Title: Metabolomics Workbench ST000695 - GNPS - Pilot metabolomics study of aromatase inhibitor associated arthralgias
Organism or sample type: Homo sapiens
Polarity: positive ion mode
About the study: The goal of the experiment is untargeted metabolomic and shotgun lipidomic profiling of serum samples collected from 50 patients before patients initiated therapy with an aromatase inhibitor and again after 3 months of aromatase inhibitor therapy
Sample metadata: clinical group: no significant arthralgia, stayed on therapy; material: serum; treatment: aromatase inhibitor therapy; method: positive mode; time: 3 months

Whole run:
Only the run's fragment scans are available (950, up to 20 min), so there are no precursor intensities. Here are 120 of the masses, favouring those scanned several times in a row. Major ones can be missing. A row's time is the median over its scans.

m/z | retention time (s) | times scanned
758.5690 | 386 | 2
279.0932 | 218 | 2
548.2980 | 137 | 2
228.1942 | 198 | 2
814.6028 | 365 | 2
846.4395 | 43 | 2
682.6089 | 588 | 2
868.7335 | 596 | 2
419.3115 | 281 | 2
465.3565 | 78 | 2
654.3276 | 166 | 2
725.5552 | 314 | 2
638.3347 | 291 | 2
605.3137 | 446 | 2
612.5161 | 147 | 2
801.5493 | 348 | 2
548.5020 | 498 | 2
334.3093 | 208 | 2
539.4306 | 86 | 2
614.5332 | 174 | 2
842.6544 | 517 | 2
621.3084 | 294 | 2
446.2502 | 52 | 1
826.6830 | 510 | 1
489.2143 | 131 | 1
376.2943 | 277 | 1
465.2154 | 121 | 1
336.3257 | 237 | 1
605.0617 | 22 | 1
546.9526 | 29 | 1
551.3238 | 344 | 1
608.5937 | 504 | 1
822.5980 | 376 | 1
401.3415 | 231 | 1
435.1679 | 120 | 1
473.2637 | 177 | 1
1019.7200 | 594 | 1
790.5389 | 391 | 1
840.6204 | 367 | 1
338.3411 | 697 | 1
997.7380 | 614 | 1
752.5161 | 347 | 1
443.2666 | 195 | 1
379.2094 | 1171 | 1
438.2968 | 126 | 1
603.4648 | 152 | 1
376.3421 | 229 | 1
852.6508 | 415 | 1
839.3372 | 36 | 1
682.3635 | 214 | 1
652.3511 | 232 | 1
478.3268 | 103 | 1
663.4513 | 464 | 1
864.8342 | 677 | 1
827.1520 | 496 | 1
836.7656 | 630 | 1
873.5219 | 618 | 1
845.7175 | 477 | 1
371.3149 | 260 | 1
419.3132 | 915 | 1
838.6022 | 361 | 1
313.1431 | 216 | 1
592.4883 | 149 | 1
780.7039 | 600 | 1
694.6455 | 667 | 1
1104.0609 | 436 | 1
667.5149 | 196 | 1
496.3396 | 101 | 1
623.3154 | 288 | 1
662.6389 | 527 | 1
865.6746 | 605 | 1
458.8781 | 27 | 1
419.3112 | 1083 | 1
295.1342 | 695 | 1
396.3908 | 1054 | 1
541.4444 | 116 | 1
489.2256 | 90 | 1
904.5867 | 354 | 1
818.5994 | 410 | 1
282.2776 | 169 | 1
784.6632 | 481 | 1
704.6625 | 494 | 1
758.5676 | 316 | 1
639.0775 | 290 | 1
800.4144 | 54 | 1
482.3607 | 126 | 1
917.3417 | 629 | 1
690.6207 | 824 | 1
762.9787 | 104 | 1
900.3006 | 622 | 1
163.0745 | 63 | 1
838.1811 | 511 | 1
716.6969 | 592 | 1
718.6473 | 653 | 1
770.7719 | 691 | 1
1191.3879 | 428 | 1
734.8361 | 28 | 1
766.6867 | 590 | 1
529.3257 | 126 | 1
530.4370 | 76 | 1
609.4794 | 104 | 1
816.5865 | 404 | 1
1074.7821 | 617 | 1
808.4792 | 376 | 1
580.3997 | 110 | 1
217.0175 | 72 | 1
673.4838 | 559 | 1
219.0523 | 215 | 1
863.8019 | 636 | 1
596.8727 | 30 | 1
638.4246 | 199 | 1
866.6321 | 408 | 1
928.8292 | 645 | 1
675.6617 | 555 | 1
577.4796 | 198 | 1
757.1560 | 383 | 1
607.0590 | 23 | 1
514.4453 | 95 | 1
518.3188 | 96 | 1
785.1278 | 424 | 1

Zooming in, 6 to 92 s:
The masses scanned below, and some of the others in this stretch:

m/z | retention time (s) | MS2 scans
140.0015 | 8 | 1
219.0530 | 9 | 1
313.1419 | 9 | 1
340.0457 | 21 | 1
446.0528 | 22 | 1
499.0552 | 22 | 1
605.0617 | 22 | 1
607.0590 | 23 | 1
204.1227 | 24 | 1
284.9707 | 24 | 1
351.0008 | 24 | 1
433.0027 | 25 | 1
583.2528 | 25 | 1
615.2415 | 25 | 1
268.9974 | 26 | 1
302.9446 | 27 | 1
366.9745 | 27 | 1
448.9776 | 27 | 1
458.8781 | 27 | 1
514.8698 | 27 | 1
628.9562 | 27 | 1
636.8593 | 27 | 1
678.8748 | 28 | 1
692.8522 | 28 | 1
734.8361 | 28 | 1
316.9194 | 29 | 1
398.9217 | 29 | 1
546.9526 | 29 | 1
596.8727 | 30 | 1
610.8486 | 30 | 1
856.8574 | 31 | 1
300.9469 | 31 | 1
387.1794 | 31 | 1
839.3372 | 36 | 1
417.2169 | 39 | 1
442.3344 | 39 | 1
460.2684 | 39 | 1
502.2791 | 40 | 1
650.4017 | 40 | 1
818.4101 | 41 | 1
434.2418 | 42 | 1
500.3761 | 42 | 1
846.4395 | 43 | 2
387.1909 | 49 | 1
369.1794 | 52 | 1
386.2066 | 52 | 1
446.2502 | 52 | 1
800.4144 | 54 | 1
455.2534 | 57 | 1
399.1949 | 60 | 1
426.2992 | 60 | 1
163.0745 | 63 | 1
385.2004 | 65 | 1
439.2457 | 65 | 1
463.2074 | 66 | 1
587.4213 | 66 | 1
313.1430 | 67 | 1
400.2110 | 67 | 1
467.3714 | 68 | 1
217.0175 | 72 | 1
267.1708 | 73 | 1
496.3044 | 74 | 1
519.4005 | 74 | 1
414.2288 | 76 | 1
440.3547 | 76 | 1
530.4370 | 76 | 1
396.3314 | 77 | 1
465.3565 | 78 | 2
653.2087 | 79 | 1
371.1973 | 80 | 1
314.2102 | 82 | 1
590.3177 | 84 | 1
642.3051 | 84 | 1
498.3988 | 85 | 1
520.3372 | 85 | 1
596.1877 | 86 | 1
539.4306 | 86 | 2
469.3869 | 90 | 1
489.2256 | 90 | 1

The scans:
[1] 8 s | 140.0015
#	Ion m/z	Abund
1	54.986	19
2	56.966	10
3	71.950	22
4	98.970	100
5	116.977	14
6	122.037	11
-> Reads as inorganic or metal-containing ion. (p = 0.80)

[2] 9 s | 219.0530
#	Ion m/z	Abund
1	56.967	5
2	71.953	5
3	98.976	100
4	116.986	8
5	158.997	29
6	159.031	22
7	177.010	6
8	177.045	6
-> Reads as metal adduct ion. (p = 0.60)

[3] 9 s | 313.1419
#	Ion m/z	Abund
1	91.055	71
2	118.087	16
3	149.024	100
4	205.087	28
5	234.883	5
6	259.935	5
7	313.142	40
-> Likely Benzyl butyl phthalate, CCCCOC(=O)c1ccccc1C(=O)OCc1ccccc1 or a close isomer (C19H20O4, [M+H]+). (p = 0.80). Likely class: Benzene and substituted derivatives.
Peak assignments: 313.142 precursor; 205.087 C12H13O3+ loss of C7H8O; 149.024 C8H5O3+ loss of C11H16O; 91.055 C7H7+
Candidates for C19H20O4 [M+H]+, with the chance of each: Benzyl butyl phthalate, CCCCOC(=O)c1ccccc1C(=O)OCc1ccccc1 (44%); not listed (56%)

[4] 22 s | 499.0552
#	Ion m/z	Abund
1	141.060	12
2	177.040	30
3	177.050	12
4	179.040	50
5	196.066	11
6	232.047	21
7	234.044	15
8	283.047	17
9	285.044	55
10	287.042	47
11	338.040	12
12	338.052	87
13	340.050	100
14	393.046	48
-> Reads as inorganic or metal-containing ion. This scan alone may not settle the call. (p = 0.72)

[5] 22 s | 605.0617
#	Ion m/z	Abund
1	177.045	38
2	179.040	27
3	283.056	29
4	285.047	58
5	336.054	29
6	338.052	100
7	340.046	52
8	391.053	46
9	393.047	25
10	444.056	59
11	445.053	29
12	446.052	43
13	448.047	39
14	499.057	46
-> Reads as inorganic or metal-containing ion. This scan alone may not settle the call. (p = 0.78)

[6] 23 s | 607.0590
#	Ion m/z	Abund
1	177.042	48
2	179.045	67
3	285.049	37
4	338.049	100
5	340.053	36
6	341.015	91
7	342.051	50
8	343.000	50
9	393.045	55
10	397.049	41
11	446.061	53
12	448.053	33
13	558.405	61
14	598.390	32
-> Reads as inorganic or metal-containing ion. This scan alone may not settle the call. (p = 0.78)

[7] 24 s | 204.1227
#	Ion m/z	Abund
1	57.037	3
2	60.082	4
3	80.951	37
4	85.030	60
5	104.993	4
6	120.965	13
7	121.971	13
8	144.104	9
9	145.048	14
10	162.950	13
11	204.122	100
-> The ion is C9H18NO4+.

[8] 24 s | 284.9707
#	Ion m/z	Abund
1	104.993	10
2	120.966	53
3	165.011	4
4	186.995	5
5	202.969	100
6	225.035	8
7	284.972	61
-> Reads as inorganic or metal-containing ion. (p = 0.80)

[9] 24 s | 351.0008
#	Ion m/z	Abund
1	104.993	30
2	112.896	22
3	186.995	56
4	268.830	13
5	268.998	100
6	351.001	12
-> Likely salt cluster ion: C8H12O8Na5+. (p = 0.88)

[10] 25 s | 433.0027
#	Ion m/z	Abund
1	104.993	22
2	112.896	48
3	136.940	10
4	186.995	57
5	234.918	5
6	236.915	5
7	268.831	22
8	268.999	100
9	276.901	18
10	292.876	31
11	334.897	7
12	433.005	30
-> Reads as inorganic or metal-containing ion. (p = 0.80)

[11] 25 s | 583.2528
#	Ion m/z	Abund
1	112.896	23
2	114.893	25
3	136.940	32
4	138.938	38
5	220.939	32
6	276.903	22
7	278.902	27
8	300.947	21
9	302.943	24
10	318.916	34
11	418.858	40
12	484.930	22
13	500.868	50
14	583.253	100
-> The ion is C33H35N4O6+. This scan alone may not settle the call.

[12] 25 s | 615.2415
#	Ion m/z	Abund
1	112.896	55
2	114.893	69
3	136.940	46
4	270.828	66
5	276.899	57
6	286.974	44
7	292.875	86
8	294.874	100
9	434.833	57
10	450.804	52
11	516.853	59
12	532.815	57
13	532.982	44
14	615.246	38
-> The ion is C33H35N4O8+. This scan alone may not settle the call. Much of the strong signal is not assigned to this ion.

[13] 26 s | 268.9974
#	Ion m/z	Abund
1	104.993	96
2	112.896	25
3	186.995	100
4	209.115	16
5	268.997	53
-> Likely salt cluster ion: C6H9O6Na4+. (p = 0.97)

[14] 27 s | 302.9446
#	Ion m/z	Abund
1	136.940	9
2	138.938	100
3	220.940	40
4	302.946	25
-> Reads as inorganic or metal-containing ion. (p = 0.80)

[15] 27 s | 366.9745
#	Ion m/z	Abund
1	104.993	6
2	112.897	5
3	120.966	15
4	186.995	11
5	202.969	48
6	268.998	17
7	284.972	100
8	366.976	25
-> Reads as inorganic or metal-containing ion. (p = 0.80)

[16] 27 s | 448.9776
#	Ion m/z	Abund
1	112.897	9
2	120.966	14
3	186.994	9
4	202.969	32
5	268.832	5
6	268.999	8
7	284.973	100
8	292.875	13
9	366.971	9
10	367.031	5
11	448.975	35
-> Reads as inorganic or metal-containing ion. (p = 0.80)

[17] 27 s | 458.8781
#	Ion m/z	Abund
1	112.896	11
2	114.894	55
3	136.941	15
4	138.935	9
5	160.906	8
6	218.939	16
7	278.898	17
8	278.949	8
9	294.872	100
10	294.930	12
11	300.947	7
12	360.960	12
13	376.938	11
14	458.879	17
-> Reads as inorganic or metal-containing ion. (p = 0.80)

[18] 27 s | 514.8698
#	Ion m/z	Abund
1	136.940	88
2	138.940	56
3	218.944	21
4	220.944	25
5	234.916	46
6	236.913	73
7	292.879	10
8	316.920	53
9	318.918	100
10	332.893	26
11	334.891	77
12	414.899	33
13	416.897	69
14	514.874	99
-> Reads as inorganic or metal-containing ion. (p = 0.80)

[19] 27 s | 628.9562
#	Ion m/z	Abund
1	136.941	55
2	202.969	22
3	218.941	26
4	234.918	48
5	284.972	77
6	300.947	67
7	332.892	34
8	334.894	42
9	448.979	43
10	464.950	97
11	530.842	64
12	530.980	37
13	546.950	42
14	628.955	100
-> Reads as inorganic or metal-containing ion. (p = 0.80)

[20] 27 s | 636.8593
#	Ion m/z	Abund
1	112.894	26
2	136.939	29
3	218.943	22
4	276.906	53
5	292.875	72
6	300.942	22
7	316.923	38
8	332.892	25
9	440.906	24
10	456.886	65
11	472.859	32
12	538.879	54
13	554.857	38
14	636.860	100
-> Reads as inorganic or metal-containing ion. (p = 0.80)

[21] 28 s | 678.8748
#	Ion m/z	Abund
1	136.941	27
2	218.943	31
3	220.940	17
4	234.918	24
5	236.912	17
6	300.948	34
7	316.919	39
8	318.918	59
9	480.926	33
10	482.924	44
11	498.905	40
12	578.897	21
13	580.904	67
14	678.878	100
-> Reads as inorganic or metal-containing ion. (p = 0.80)

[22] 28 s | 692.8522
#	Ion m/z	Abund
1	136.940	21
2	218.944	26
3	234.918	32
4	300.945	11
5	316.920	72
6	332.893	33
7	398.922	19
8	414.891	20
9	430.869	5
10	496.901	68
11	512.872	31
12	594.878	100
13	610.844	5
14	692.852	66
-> Reads as inorganic or metal-containing ion. (p = 0.80)

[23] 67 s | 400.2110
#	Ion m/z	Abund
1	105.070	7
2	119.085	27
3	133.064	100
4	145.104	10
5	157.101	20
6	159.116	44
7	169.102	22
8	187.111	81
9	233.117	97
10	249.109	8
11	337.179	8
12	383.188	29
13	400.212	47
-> Ion C23H30NO5+, likely [M+NH4]+ of C23H26O5; structure open. (p = 0.93).
Peak assignments: 400.212 precursor; 383.188 C23H27O5+ loss of NH3; 337.179 C22H25O3+ loss of CH5NO2; 233.117 C14H17O3+ loss of C9H13NO2; 187.111 C13H15O+; 169.102 C13H13+; 157.101 C12H13+; 119.085 C9H11+; 105.070 C8H9+

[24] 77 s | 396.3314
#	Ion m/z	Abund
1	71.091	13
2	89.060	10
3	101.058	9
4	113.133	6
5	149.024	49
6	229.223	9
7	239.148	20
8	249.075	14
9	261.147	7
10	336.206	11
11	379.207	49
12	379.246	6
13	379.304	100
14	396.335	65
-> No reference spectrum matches. No confident formula. Small ions: 113.133 C8H17+, 89.060 C4H9O2+.

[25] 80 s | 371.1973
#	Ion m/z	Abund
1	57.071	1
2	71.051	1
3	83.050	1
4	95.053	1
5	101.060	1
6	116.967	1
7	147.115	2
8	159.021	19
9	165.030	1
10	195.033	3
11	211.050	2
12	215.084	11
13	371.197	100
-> Reads as metal adduct ion. (p = 0.51)

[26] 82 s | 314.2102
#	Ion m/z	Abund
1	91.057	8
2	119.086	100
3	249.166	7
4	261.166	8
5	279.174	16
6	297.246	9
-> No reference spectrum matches. Ranked ion formulas (unconfirmed): C20H28NO2+ 0.80. The first would be C20H27NO2 as [M+H]+. Under C20H28NO2+: peaks explained: 279.174 C20H23O+, 261.166 C20H21+, 249.166 C19H21+, 119.086 C9H11+. Neutral losses: H2O + NH3 to 279.174.

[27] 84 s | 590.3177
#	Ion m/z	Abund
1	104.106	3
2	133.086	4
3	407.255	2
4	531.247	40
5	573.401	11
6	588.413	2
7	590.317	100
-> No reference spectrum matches. No confident formula. Neutral losses: C3H9N to 531.247. Small ions: 104.106 C5H14NO+.

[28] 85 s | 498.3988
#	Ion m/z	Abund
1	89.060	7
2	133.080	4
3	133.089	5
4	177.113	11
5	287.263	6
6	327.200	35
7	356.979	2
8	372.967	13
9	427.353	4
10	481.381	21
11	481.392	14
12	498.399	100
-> The ion is C25H56NO8+. This scan alone may not settle the call.

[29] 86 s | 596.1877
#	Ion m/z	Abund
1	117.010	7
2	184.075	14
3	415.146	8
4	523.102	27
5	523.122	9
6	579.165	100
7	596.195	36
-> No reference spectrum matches. Ranked ion formulas (unconfirmed): C27H32F2N3O8S+ 0.45; C26H34ClF3NO9+ 0.15. Neutral losses: NH3 to 579.165.

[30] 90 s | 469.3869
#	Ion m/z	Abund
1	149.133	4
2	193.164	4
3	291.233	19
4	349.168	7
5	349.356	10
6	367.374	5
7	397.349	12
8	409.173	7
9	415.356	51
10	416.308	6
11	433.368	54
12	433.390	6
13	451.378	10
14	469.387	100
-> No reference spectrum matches. Ranked ion formulas (unconfirmed): C28H53O5+ 0.89. The first would be C28H52O5 as [M+H]+. Under C28H53O5+: assigned product ions: 451.378 C28H51O4+, 433.368 C28H49O3+, 415.356 C28H47O2+, 397.349 C28H45O+, 149.133 C11H17+. Neutral losses: H2O to 451.378, 2 H2O to 433.368, 3 H2O to 415.356.

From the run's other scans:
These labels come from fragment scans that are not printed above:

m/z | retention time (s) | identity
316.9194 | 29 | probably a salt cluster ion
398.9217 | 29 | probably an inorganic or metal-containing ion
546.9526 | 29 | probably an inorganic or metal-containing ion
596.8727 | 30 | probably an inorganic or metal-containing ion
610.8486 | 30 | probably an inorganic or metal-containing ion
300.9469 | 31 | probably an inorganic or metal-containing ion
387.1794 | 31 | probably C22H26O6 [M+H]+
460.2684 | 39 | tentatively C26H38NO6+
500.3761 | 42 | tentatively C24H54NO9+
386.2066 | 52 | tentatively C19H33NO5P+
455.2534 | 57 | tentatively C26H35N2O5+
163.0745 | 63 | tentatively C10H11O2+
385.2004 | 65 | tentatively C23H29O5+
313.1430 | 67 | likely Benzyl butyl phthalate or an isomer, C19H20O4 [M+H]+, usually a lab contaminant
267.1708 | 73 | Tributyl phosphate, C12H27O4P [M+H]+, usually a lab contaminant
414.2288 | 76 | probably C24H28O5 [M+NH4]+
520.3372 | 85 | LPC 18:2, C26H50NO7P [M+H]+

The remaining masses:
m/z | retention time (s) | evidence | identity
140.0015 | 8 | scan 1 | probably an inorganic or metal-containing ion
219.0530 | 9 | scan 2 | probably a metal adduct ion
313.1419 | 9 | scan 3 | likely Benzyl butyl phthalate or an isomer, C19H20O4 [M+H]+, usually a lab contaminant
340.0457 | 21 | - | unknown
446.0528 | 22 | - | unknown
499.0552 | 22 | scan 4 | probably an inorganic or metal-containing ion
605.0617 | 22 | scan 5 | probably an inorganic or metal-containing ion
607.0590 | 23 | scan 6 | probably an inorganic or metal-containing ion
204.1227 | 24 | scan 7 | probably C9H18NO4+
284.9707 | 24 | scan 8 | probably an inorganic or metal-containing ion
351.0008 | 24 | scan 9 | probably a salt cluster ion
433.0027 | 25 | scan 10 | probably an inorganic or metal-containing ion
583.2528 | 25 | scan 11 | probably C33H35N4O6+
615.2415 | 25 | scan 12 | probably C33H35N4O8+ (the spectrum may be mixed)
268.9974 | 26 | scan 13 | probably a salt cluster ion
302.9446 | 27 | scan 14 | probably an inorganic or metal-containing ion
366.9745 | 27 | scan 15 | probably an inorganic or metal-containing ion
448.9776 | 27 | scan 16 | probably an inorganic or metal-containing ion
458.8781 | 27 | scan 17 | probably an inorganic or metal-containing ion
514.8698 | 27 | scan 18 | probably an inorganic or metal-containing ion
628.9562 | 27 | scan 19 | probably an inorganic or metal-containing ion
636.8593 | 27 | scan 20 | probably an inorganic or metal-containing ion
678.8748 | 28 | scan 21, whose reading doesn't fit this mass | unknown
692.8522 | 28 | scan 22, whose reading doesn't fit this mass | unknown
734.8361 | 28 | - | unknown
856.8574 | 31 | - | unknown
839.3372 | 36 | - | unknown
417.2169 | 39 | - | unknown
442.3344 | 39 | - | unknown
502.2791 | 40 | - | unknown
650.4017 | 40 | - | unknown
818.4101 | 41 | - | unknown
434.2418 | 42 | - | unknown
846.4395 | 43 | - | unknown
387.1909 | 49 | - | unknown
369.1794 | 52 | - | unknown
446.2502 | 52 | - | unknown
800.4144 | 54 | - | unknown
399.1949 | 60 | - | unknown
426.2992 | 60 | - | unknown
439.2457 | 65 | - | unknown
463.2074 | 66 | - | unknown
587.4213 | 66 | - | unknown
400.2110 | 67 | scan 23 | probably C23H26O5 [M+NH4]+
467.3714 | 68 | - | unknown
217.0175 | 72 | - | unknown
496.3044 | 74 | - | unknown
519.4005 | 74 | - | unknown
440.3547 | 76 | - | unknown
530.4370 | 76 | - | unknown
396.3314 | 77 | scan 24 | unknown
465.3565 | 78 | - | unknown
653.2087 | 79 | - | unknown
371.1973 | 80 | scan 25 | probably a metal adduct ion
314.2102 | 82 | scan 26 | unknown
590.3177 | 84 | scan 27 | unknown
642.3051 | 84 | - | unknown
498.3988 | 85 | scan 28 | probably C25H56NO8+
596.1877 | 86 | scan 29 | unknown
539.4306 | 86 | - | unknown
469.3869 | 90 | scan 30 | unknown
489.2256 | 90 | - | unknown